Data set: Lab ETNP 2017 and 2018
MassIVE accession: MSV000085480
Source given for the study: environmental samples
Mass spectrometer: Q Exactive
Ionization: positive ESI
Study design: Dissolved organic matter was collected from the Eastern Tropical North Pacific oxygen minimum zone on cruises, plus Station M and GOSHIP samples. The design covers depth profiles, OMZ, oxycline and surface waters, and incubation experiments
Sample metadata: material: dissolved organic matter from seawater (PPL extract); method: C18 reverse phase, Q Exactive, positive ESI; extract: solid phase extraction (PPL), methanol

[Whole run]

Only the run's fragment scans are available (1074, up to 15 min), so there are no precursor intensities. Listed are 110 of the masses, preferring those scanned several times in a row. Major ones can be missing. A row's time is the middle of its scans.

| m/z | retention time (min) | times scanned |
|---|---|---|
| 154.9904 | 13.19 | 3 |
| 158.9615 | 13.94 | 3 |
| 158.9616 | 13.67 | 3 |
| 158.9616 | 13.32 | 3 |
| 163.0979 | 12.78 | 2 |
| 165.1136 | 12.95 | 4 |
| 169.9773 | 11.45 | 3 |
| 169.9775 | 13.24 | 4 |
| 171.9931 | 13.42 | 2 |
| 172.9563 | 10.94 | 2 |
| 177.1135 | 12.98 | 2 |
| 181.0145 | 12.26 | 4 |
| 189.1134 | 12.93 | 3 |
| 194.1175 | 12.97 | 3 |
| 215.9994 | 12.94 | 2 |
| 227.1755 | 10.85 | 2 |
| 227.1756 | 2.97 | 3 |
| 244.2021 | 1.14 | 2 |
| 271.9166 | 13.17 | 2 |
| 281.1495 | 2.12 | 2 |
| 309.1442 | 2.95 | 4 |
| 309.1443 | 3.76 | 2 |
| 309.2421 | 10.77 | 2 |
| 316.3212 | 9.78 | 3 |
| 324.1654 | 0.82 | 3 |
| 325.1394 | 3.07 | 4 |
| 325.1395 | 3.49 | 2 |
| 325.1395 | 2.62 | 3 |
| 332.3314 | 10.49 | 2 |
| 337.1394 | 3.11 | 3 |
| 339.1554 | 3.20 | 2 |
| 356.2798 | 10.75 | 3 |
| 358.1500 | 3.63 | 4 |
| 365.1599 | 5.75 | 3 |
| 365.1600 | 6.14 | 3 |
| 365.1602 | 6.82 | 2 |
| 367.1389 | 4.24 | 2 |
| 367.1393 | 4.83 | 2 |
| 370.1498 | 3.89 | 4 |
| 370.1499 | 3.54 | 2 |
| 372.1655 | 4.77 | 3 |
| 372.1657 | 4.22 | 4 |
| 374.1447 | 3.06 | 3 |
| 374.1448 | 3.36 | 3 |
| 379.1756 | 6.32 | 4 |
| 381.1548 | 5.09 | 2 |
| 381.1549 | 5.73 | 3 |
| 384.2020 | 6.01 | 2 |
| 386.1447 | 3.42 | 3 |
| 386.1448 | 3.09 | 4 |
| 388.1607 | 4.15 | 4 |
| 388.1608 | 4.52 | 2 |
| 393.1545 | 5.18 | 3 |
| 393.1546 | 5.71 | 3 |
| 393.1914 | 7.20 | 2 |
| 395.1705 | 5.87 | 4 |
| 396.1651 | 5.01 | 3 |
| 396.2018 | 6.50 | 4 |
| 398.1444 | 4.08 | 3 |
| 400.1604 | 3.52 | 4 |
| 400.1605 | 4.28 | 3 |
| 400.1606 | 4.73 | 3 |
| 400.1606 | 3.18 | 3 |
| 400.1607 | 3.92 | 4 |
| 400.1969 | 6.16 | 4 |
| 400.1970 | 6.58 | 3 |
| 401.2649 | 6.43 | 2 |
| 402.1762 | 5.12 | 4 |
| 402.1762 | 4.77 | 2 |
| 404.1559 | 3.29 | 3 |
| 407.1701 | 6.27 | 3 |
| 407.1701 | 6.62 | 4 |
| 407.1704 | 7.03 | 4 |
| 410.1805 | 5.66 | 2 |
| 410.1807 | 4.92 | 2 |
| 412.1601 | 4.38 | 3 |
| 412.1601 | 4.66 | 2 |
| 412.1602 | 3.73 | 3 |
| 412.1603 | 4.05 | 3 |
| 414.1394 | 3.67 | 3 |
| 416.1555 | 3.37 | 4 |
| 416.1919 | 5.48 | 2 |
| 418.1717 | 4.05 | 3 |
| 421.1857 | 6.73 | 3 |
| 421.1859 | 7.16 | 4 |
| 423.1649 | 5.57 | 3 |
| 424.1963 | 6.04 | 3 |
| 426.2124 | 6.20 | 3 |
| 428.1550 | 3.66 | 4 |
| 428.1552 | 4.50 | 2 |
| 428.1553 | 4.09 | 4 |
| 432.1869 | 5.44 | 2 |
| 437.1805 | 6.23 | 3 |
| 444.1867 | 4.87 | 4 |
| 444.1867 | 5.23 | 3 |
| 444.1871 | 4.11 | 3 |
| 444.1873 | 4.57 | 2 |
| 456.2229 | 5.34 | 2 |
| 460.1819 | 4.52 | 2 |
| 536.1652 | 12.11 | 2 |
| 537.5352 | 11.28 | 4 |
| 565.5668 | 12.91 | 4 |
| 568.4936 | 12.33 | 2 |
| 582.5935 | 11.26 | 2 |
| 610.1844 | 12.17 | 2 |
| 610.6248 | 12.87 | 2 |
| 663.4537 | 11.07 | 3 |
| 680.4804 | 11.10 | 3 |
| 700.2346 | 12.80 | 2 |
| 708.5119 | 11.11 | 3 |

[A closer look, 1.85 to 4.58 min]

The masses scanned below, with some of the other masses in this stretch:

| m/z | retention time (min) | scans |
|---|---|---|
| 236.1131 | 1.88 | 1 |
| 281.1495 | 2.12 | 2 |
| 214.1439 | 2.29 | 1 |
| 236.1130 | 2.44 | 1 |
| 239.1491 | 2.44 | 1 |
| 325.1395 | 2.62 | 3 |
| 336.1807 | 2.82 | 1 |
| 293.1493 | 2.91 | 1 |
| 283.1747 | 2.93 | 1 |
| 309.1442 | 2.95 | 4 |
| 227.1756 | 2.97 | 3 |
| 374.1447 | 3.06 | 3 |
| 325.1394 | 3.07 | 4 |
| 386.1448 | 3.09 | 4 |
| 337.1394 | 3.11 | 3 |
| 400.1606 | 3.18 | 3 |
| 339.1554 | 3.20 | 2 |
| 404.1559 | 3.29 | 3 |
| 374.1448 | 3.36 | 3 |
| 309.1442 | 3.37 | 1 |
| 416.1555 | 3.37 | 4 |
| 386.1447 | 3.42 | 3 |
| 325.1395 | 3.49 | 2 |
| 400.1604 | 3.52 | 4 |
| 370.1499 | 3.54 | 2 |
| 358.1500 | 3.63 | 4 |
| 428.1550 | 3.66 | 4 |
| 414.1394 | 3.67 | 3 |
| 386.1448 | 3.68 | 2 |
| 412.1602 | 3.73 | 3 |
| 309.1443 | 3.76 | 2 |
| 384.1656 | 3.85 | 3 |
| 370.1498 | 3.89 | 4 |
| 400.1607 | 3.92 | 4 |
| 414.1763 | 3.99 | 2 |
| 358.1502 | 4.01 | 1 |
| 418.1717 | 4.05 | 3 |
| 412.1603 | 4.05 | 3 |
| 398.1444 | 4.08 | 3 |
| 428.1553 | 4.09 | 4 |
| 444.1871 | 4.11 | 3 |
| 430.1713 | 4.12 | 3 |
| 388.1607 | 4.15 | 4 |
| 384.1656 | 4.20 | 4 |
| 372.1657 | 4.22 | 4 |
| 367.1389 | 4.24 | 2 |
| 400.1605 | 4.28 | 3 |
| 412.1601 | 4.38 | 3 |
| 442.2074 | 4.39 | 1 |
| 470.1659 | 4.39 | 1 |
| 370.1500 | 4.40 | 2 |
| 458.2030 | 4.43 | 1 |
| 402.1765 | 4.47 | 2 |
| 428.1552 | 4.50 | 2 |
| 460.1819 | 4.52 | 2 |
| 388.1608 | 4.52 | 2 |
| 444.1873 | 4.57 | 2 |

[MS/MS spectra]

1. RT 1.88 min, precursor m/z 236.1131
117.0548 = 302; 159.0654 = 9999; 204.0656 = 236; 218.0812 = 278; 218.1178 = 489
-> Likely triacetin, CC(=O)OCC(COC(C)=O)OC(C)=O (C9H14O6, [M+NH4]+). (p = 0.81).
Annotated peaks: 159.0654: C7H11O4+ (C2H7NO2 lost)
Ranked candidates for C9H14O6 [M+NH4]+: triacetin, CC(=O)OCC(COC(C)=O)OC(C)=O (0.81); 1,1-diacetyloxypropan-2-yl acetate, CC(=O)OC(C)C(OC(C)=O)OC(C)=O (0.04); none of these (0.15)

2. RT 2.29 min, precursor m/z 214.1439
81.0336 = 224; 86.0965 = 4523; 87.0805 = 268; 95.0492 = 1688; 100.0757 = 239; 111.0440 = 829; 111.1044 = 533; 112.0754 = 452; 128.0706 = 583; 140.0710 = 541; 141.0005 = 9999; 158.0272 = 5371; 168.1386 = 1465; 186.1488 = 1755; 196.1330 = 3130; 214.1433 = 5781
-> Ion formula C11H20NO3+; adduct and structure open.

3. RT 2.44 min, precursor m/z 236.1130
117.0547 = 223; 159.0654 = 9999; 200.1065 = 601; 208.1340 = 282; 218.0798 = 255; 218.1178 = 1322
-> Likely triacetin, CC(=O)OCC(COC(C)=O)OC(C)=O (C9H14O6, [M+NH4]+). (p = 0.82).
Annotated peaks: 159.0654: C7H11O4+ (C2H7NO2 lost)
Ranked candidates for C9H14O6 [M+NH4]+: triacetin, CC(=O)OCC(COC(C)=O)OC(C)=O (0.82); 1,1-diacetyloxypropan-2-yl acetate, CC(=O)OC(C)C(OC(C)=O)OC(C)=O (0.04); none of these (0.14)

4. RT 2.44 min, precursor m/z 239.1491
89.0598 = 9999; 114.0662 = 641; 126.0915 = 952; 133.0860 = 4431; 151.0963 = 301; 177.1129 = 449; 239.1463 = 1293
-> Likely pentaethylene glycol, OCCOCCOCCOCCOCCO (C10H22O6, [M+H]+). (p = 0.89).
Annotated peaks: 89.0598: C4H9O2+ from *CCOCCO; 133.0860: C6H13O3+ from *CCOCCOCCO; 177.1129: C8H17O4+ from *CCOCCOCCOCCO; 239.1463: C10H23O6+ precursor
Ranked candidates for C10H22O6 [M+H]+: pentaethylene glycol, OCCOCCOCCOCCOCCO (0.89); none of these (0.11)

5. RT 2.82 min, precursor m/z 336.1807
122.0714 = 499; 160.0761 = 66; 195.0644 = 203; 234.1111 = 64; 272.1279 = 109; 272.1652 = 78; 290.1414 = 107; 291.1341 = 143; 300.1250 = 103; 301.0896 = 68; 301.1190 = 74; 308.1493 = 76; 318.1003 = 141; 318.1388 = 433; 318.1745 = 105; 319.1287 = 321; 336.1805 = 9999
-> Tentative composition C18H26NO5+. This spectrum alone may not be enough to confirm it.

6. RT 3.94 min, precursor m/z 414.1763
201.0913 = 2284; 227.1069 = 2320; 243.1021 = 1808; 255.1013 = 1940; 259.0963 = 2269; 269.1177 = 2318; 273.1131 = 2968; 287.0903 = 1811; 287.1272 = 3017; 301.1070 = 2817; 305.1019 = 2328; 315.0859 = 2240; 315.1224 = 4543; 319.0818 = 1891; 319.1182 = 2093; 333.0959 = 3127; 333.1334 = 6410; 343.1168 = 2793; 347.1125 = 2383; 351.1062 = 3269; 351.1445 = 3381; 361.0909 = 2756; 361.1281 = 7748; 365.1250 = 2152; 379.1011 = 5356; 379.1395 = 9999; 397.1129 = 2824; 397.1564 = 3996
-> C19H28NO9+; most likely C19H24O9 as [M+NH4]+. No structure assigned. (p = 0.97).
Annotated peaks: 201.0913: C13H13O2+; 227.1069: C15H15O2+; 255.1013: C16H15O3+; 269.1177: C17H17O3+; 273.1131: C16H17O4+; 287.0903: C16H15O5+; 287.1272: C17H19O4+; 301.1070: C17H17O5+; 305.1019: C16H17O6+; 315.0859: C17H15O6+; 315.1224: C18H19O5+; 319.0818: C16H15O7+; 319.1182: C17H19O6+; 333.0959: C17H17O7+; 333.1334: C18H21O6+; 343.1168: C19H19O6+; 347.1125: C18H19O7+; 351.1062: C17H19O8+; 351.1445: C18H23O7+ (CH5NO2 lost); 361.1281: C19H21O7+ (2 H2O + NH3 lost); 365.1250: C18H21O8+; 379.1395: C19H23O8+ (H2O + NH3 lost)

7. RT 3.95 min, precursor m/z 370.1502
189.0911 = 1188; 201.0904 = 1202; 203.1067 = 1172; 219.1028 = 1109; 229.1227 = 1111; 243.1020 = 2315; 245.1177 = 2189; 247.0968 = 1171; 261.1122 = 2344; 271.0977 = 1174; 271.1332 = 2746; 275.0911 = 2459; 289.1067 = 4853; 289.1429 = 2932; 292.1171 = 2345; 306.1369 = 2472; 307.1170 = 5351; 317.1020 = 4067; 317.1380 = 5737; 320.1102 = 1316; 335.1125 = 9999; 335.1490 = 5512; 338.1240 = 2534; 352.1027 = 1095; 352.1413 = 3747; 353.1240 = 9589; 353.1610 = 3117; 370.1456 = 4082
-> Ion formula C17H24NO8+; adduct and structure open. (p = 0.99).
Annotated peaks: 189.0911: C12H13O2+; 201.0904: C13H13O2+; 203.1067: C13H15O2+; 229.1227: C15H17O2+; 243.1020: C15H15O3+; 245.1177: C15H17O3+; 247.0968: C14H15O4+; 261.1122: C15H17O4+; 271.0977: C16H15O4+; 275.0911: C15H15O5+; 289.1067: C16H17O5+; 292.1171: C15H18NO5+ (C2H6O3 lost); 307.1170: C16H19O6+ (CH5NO2 lost); 317.1020: C17H17O6+ (2 H2O + NH3 lost); 335.1125: C17H19O7+ (H2O + NH3 lost); 338.1240: C16H20NO7+ (CH4O lost); 353.1240: C17H21O8+ (NH3 lost); 370.1456: C17H24NO8+ precursor

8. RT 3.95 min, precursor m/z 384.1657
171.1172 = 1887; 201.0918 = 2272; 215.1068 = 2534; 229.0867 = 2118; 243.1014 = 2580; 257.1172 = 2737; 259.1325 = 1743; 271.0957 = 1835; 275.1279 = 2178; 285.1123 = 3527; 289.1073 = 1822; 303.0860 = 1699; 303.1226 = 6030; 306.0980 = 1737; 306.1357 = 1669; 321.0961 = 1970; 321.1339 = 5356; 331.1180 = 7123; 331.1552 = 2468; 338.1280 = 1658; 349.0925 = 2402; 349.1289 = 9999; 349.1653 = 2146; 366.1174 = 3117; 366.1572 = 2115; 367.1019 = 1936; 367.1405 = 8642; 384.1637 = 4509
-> Ion formula C18H26NO8+; adduct and structure open. (p = 1.00).
Annotated peaks: 171.1172: C13H15+; 201.0918: C13H13O2+; 215.1068: C14H15O2+; 243.1014: C15H15O3+; 257.1172: C16H17O3+; 259.1325: C16H19O3+; 271.0957: C16H15O4+; 275.1279: C16H19O4+; 285.1123: C17H17O4+; 289.1073: C16H17O5+; 303.0860: C16H15O6+; 303.1226: C17H19O5+; 306.0980: C15H16NO6+; 321.0961: C16H17O7+; 321.1339: C17H21O6+ (CH5NO2 lost); 331.1180: C18H19O6+ (2 H2O + NH3 lost); 349.1289: C18H21O7+ (H2O + NH3 lost); 367.1405: C18H23O8+ (NH3 lost); 384.1637: C18H26NO8+ precursor

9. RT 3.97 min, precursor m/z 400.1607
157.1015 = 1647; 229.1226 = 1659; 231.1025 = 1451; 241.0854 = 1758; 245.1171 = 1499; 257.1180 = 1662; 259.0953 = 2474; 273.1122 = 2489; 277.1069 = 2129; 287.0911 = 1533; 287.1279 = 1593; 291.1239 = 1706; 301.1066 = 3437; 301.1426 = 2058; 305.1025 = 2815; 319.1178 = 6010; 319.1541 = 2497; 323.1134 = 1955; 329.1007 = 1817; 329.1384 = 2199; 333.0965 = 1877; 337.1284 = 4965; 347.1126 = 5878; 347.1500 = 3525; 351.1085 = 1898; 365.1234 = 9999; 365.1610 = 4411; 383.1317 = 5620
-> C18H26NO9+; most likely C18H22O9 as [M+NH4]+. No structure assigned. (p = 0.97).
Annotated peaks: 157.1015: C12H13+; 229.1226: C15H17O2+; 231.1025: C14H15O3+; 241.0854: C15H13O3+; 245.1171: C15H17O3+; 257.1180: C16H17O3+; 259.0953: C15H15O4+; 273.1122: C16H17O4+; 277.1069: C15H17O5+; 287.0911: C16H15O5+; 287.1279: C17H19O4+; 291.1239: C16H19O5+; 301.1066: C17H17O5+; 305.1025: C16H17O6+; 319.1178: C17H19O6+; 323.1134: C16H19O7+ (C2H7NO2 lost); 329.1007: C18H17O6+; 333.0965: C17H17O7+; 337.1284: C17H21O7+ (CH5NO2 lost); 347.1126: C18H19O7+ (2 H2O + NH3 lost); 351.1085: C17H19O8+; 365.1234: C18H21O8+ (H2O + NH3 lost)

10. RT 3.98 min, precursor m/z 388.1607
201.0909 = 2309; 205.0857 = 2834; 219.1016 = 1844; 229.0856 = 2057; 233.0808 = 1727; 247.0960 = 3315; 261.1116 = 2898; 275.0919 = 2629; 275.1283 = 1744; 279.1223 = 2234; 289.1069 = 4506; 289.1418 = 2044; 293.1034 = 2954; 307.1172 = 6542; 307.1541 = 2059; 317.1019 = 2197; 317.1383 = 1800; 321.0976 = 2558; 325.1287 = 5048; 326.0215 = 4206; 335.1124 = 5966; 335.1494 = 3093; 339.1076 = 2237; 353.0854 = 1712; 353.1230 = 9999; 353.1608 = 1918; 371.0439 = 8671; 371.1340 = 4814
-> C17H26NO9+; most likely C17H22O9 as [M+NH4]+. No structure assigned. (p = 0.96). Likely class: Prenol lipids.
Annotated peaks: 201.0909: C13H13O2+; 205.0857: C12H13O3+; 219.1016: C13H15O3+; 229.0856: C14H13O3+; 247.0960: C14H15O4+; 261.1116: C15H17O4+; 275.0919: C15H15O5+; 275.1283: C16H19O4+; 279.1223: C15H19O5+; 289.1069: C16H17O5+; 293.1034: C15H17O6+; 307.1172: C16H19O6+; 317.1019: C17H17O6+; 321.0976: C16H17O7+; 325.1287: C16H21O7+ (CH5NO2 lost); 335.1124: C17H19O7+ (2 H2O + NH3 lost); 339.1076: C16H19O8+; 353.1230: C17H21O8+ (H2O + NH3 lost); 371.1340: C17H23O9+ (NH3 lost)

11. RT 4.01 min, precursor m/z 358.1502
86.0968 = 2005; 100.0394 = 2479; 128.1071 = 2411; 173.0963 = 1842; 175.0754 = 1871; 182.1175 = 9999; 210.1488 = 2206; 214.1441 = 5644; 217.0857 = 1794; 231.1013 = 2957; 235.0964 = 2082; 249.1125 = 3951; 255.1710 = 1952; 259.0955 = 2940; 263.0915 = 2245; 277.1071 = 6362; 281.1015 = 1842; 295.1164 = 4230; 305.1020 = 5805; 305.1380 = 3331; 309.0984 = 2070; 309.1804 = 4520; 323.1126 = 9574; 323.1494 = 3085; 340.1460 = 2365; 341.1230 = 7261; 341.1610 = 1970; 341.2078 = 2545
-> Ion formula C16H24NO8+; adduct and structure open. (p = 1.00).
Annotated peaks: 173.0963: C12H13O+; 175.0754: C11H11O2+; 182.1175: C10H16NO2+; 210.1488: C12H20NO2+; 214.1441: C11H20NO3+; 217.0857: C13H13O3+; 231.1013: C14H15O3+; 235.0964: C13H15O4+; 249.1125: C14H17O4+; 259.0955: C15H15O4+; 263.0915: C14H15O5+; 277.1071: C15H17O5+; 281.1015: C14H17O6+ (C2H7NO2 lost); 295.1164: C15H19O6+ (CH5NO2 lost); 305.1020: C16H17O6+ (2 H2O + NH3 lost); 309.0984: C15H17O7+; 323.1126: C16H19O7+ (H2O + NH3 lost); 341.1230: C16H21O8+ (NH3 lost)

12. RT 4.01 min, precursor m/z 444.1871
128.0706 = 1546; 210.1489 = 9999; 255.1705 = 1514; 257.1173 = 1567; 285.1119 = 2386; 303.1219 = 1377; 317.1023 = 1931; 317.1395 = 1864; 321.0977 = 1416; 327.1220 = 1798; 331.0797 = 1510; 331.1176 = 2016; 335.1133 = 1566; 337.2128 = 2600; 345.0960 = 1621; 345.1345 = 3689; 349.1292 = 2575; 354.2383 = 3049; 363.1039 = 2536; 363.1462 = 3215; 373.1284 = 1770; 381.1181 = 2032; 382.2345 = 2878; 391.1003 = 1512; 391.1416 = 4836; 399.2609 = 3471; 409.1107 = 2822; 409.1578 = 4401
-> Ion formula C20H30NO10+; adduct and structure open. (p = 0.99).
Annotated peaks: 210.1489: C12H20NO2+; 285.1119: C17H17O4+; 303.1219: C17H19O5+; 317.1023: C17H17O6+; 317.1395: C18H21O5+; 327.1220: C19H19O5+; 331.1176: C18H19O6+; 335.1133: C17H19O7+; 345.0960: C18H17O7+; 345.1345: C19H21O6+; 349.1292: C18H21O7+; 373.1284: C20H21O7+; 381.1181: C18H21O9+

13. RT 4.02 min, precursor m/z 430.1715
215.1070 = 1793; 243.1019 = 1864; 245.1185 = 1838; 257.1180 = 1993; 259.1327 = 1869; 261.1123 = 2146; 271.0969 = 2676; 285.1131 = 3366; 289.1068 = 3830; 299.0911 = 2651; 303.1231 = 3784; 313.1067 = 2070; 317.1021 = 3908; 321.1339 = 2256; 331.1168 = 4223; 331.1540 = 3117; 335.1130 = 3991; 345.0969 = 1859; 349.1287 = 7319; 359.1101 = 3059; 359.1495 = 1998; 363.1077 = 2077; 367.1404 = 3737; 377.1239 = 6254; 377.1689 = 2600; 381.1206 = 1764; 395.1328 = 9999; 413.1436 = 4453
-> Ion formula C19H28NO10+; adduct and structure open. (p = 1.00).
Annotated peaks: 215.1070: C14H15O2+; 245.1185: C15H17O3+; 257.1180: C16H17O3+; 259.1327: C16H19O3+; 261.1123: C15H17O4+; 271.0969: C16H15O4+; 285.1131: C17H17O4+; 289.1068: C16H17O5+; 299.0911: C17H15O5+; 303.1231: C17H19O5+; 313.1067: C18H17O5+; 317.1021: C17H17O6+; 321.1339: C17H21O6+; 331.1168: C18H19O6+; 335.1130: C17H19O7+; 345.0969: C18H17O7+; 349.1287: C18H21O7+; 363.1077: C18H19O8+; 367.1404: C18H23O8+ (CH5NO2 lost); 377.1239: C19H21O8+ (2 H2O + NH3 lost); 377.1689: C16H27NO9+•; 395.1328: C19H23O9+ (H2O + NH3 lost); 413.1436: C19H25O10+ (NH3 lost)

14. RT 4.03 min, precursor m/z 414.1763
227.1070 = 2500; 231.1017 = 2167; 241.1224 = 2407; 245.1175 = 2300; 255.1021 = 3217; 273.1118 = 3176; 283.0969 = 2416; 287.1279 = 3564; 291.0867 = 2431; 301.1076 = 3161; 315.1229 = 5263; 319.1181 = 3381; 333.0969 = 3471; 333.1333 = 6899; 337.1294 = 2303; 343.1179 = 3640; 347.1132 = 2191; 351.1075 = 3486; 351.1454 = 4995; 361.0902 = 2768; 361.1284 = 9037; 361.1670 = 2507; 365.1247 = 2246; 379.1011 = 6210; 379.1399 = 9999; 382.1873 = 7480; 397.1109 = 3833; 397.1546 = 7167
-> C19H28NO9+; most likely C19H24O9 as [M+NH4]+. No structure assigned. (p = 0.95).
Annotated peaks: 227.1070: C15H15O2+; 231.1017: C14H15O3+; 241.1224: C16H17O2+; 245.1175: C15H17O3+; 255.1021: C16H15O3+; 273.1118: C16H17O4+; 283.0969: C17H15O4+; 287.1279: C17H19O4+; 301.1076: C17H17O5+; 315.1229: C18H19O5+; 319.1181: C17H19O6+; 333.0969: C17H17O7+; 333.1333: C18H21O6+; 337.1294: C17H21O7+ (C2H7NO2 lost); 343.1179: C19H19O6+; 347.1132: C18H19O7+; 351.1075: C17H19O8+; 351.1454: C18H23O7+ (CH5NO2 lost); 361.1284: C19H21O7+ (2 H2O + NH3 lost); 365.1247: C18H21O8+; 379.1399: C19H23O8+ (H2O + NH3 lost)

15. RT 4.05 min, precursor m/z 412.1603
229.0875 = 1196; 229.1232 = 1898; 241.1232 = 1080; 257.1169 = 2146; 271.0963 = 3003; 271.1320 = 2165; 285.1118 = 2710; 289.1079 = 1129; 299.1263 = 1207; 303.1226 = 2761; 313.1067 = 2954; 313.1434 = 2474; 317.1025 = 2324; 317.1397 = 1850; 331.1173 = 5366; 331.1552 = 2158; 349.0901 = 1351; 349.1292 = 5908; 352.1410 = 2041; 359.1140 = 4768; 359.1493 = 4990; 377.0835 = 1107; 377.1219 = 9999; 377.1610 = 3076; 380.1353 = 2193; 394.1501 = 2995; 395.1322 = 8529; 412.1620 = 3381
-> Ion formula C19H26NO9+; adduct and structure open. (p = 0.99).
Annotated peaks: 229.1232: C15H17O2+; 241.1232: C16H17O2+; 257.1169: C16H17O3+; 271.0963: C16H15O4+; 271.1320: C17H19O3+; 285.1118: C17H17O4+; 289.1079: C16H17O5+; 303.1226: C17H19O5+; 313.1067: C18H17O5+; 317.1025: C17H17O6+; 317.1397: C18H21O5+ (CH5NO4 lost); 331.1173: C18H19O6+; 349.1292: C18H21O7+ (CH5NO2 lost); 352.1410: C17H22NO7+ (C2H4O2 lost); 359.1140: C19H19O7+ (2 H2O + NH3 lost); 377.1219: C19H21O8+ (H2O + NH3 lost); 380.1353: C18H22NO8+ (CH4O lost); 394.1501: C19H24NO8+ (H2O lost); 395.1322: C19H23O9+ (NH3 lost); 412.1620: C19H26NO9+ precursor

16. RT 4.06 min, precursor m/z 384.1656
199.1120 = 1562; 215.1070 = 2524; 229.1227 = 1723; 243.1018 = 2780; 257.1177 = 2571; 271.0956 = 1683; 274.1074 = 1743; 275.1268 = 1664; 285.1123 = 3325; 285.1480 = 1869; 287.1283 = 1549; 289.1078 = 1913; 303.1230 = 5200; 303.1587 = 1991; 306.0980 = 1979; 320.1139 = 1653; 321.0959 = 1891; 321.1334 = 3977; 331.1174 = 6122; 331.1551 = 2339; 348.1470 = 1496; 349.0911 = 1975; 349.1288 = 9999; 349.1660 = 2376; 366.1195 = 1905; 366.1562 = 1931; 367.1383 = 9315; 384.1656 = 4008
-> Ion formula C18H26NO8+; adduct and structure open. (p = 1.00).
Annotated peaks: 199.1120: C14H15O+; 215.1070: C14H15O2+; 229.1227: C15H17O2+; 243.1018: C15H15O3+; 257.1177: C16H17O3+; 271.0956: C16H15O4+; 274.1074: C15H16NO4+; 275.1268: C16H19O4+; 285.1123: C17H17O4+; 287.1283: C17H19O4+; 289.1078: C16H17O5+; 303.1230: C17H19O5+; 306.0980: C15H16NO6+; 320.1139: C16H18NO6+; 321.0959: C16H17O7+; 321.1334: C17H21O6+ (CH5NO2 lost); 331.1174: C18H19O6+ (2 H2O + NH3 lost); 349.1288: C18H21O7+ (H2O + NH3 lost); 366.1562: C18H24NO7+ (H2O lost); 367.1383: C18H23O8+ (NH3 lost); 384.1656: C18H26NO8+ precursor

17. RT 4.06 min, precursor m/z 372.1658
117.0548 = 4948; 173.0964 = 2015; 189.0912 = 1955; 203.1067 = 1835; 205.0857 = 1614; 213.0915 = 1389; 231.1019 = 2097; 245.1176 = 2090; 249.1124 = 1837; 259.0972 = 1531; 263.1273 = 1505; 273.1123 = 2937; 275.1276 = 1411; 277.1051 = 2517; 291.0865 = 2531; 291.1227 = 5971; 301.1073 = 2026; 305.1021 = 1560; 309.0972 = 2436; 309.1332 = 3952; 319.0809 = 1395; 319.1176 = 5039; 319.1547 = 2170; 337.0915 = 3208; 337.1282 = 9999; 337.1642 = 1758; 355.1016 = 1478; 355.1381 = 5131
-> C17H26NO8+; most likely C17H22O8 as [M+NH4]+. No structure assigned. (p = 0.96).
Annotated peaks: 117.0548: C5H9O3+; 173.0964: C12H13O+; 189.0912: C12H13O2+; 203.1067: C13H15O2+; 205.0857: C12H13O3+; 213.0915: C14H13O2+; 231.1019: C14H15O3+; 245.1176: C15H17O3+; 249.1124: C14H17O4+; 259.0972: C15H15O4+; 263.1273: C15H19O4+; 273.1123: C16H17O4+; 275.1276: C16H19O4+; 291.0865: C15H15O6+; 291.1227: C16H19O5+; 301.1073: C17H17O5+; 305.1021: C16H17O6+; 309.0972: C15H17O7+; 309.1332: C16H21O6+ (CH5NO2 lost); 319.1176: C17H19O6+ (2 H2O + NH3 lost); 337.1282: C17H21O7+ (H2O + NH3 lost); 355.1381: C17H23O8+ (NH3 lost)

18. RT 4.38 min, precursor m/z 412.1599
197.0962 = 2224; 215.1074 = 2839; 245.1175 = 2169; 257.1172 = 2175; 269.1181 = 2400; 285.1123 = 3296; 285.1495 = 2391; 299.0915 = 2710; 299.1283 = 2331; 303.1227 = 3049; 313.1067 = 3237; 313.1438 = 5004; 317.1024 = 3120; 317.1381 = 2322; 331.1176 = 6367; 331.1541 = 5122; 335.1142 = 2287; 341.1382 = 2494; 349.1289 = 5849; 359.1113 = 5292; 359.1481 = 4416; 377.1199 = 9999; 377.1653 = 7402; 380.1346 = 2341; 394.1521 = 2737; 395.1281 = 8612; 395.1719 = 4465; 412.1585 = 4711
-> Ion formula C19H26NO9+; adduct and structure open. (p = 0.99).
Annotated peaks: 197.0962: C14H13O+; 215.1074: C14H15O2+; 245.1175: C15H17O3+; 257.1172: C16H17O3+; 269.1181: C17H17O3+; 285.1123: C17H17O4+; 285.1495: C18H21O3+; 299.0915: C17H15O5+; 299.1283: C18H19O4+; 303.1227: C17H19O5+; 313.1067: C18H17O5+; 317.1024: C17H17O6+; 317.1381: C18H21O5+ (CH5NO4 lost); 331.1176: C18H19O6+; 335.1142: C17H19O7+ (C2H7NO2 lost); 349.1289: C18H21O7+ (CH5NO2 lost); 359.1113: C19H19O7+ (2 H2O + NH3 lost); 380.1346: C18H22NO8+ (CH4O lost); 412.1585: C19H26NO9+ precursor

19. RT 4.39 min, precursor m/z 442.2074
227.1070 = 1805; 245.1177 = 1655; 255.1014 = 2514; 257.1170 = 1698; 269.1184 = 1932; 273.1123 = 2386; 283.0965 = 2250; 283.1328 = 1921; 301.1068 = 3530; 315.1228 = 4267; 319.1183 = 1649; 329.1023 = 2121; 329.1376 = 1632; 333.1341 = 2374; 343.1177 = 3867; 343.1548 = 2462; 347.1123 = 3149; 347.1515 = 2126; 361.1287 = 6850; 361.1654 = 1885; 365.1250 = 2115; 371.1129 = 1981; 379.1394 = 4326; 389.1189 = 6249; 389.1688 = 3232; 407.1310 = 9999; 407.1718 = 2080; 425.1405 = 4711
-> Ion formula C21H32NO9+; adduct and structure open. (p = 0.99).
Annotated peaks: 227.1070: C15H15O2+; 245.1177: C15H17O3+; 283.1328: C18H19O3+; 315.1228: C18H19O5+; 329.1023: C18H17O6+; 329.1376: C19H21O5+; 333.1341: C18H21O6+; 343.1177: C19H19O6+; 343.1548: C20H23O5+; 347.1123: C18H19O7+; 361.1287: C19H21O7+; 361.1654: C20H25O6+; 365.1250: C18H21O8+; 379.1394: C19H23O8+; 389.1688: C17H27NO9+•; 407.1718: C21H27O8+ (H2O + NH3 lost)

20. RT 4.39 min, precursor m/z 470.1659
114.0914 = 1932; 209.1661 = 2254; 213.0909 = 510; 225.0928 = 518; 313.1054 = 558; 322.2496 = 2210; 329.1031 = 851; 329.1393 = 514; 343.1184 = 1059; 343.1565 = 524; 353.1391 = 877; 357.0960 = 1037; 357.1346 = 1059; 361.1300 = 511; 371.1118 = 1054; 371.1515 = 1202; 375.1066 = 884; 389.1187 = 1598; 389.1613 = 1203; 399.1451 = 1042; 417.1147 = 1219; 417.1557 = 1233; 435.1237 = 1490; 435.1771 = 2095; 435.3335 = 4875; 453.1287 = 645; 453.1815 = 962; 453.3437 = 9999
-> C21H28NO11+; most likely C21H24O11 as [M+NH4]+. No structure assigned. Some main peaks are unassigned, so the spectrum may be mixed.

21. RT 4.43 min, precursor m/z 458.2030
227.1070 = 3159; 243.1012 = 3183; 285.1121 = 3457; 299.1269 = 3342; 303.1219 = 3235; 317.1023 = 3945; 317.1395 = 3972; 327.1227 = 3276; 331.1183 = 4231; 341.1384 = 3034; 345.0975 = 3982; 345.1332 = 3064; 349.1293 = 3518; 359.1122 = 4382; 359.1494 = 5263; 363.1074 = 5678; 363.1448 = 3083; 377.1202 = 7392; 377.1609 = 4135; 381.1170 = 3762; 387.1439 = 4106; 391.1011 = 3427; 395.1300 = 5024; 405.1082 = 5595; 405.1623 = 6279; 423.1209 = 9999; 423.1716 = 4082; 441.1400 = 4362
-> Ion formula C21H32NO10+; adduct and structure open. (p = 0.99).
Annotated peaks: 227.1070: C15H15O2+; 243.1012: C15H15O3+; 299.1269: C18H19O4+; 317.1395: C18H21O5+; 327.1227: C19H19O5+; 331.1183: C18H19O6+; 341.1384: C20H21O5+; 345.0975: C18H17O7+; 345.1332: C19H21O6+; 349.1293: C18H21O7+; 359.1122: C19H19O7+; 359.1494: C20H23O6+; 363.1074: C18H19O8+; 363.1448: C19H23O7+; 377.1609: C20H25O7+; 381.1170: C18H21O9+; 387.1439: C21H23O7+; 405.1623: C17H27NO10+•

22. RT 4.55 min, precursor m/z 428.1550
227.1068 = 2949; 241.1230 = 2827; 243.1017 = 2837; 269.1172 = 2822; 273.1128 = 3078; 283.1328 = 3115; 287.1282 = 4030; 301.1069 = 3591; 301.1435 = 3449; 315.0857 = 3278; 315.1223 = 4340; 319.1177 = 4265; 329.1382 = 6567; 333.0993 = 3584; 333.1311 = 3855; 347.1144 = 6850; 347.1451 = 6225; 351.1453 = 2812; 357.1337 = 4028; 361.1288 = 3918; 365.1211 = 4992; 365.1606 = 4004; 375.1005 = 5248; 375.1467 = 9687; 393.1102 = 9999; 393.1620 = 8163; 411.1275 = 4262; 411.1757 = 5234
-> Ion formula C19H26NO10+; adduct and structure open. This scan alone may not settle the call.

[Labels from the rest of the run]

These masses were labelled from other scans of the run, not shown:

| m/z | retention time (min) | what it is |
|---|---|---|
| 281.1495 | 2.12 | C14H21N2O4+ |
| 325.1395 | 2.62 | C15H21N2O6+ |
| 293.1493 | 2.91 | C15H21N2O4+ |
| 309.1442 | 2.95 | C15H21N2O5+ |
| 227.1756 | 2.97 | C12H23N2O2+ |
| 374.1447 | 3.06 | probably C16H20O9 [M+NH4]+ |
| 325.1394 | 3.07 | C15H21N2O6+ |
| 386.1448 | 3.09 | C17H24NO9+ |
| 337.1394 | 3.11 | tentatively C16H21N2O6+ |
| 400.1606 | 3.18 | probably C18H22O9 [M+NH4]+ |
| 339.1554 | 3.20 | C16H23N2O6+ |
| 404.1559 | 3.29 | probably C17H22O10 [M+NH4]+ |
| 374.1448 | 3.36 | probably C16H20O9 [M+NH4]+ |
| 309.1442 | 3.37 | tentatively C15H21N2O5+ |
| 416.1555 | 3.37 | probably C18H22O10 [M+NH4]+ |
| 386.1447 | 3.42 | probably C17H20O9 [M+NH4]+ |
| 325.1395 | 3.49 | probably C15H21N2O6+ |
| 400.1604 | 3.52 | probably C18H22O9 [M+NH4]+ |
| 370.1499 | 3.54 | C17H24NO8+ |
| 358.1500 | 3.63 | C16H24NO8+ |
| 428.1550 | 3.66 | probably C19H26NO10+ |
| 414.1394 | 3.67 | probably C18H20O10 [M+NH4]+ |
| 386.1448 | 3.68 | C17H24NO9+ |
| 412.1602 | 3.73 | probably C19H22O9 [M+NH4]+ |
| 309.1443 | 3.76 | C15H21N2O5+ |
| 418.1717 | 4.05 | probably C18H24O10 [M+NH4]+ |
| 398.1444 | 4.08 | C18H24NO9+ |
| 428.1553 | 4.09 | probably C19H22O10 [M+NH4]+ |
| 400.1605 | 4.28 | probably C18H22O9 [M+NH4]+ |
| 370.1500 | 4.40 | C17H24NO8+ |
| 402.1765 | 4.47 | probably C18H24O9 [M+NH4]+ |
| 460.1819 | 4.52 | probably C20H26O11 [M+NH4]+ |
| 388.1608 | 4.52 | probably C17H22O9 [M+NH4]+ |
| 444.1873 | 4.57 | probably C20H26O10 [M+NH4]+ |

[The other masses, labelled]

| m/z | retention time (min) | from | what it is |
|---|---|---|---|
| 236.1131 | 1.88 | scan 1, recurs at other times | likely triacetin, C9H14O6 [M+NH4]+ (perhaps background, or a peak's tail) |
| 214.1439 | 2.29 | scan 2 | probably C11H20NO3+ |
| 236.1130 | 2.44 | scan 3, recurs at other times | likely triacetin, C9H14O6 [M+NH4]+ (perhaps background, or a peak's tail) |
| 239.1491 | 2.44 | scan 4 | likely pentaethylene glycol, C10H22O6 [M+H]+, usually a lab contaminant |
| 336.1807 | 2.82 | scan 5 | tentatively C18H26NO5+ |
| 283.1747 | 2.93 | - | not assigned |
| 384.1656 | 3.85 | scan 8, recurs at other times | C18H26NO8+ (perhaps background, or a peak's tail) |
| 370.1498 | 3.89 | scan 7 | C17H24NO8+ |
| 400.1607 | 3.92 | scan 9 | probably C18H22O9 [M+NH4]+ |
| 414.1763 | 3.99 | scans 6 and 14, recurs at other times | probably C19H24O9 [M+NH4]+ (perhaps background, or a peak's tail) |
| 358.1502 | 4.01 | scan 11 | C16H24NO8+ |
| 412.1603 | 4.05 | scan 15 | C19H26NO9+ |
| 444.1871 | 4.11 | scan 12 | C20H30NO10+ |
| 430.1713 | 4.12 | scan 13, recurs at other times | C19H28NO10+ (perhaps background, or a peak's tail) |
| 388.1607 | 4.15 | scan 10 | probably C17H22O9 [M+NH4]+ |
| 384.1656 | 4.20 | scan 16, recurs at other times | C18H26NO8+ (perhaps background, or a peak's tail) |
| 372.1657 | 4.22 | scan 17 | probably C17H22O8 [M+NH4]+ |
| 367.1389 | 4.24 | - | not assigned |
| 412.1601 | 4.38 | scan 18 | C19H26NO9+ |
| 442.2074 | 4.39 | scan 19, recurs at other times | C21H32NO9+ (perhaps background, or a peak's tail) |
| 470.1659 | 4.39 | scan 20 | probably C21H24O11 [M+NH4]+ (the spectrum may be mixed) |
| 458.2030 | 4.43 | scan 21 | C21H32NO10+ |
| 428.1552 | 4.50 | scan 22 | probably C19H26NO10+ |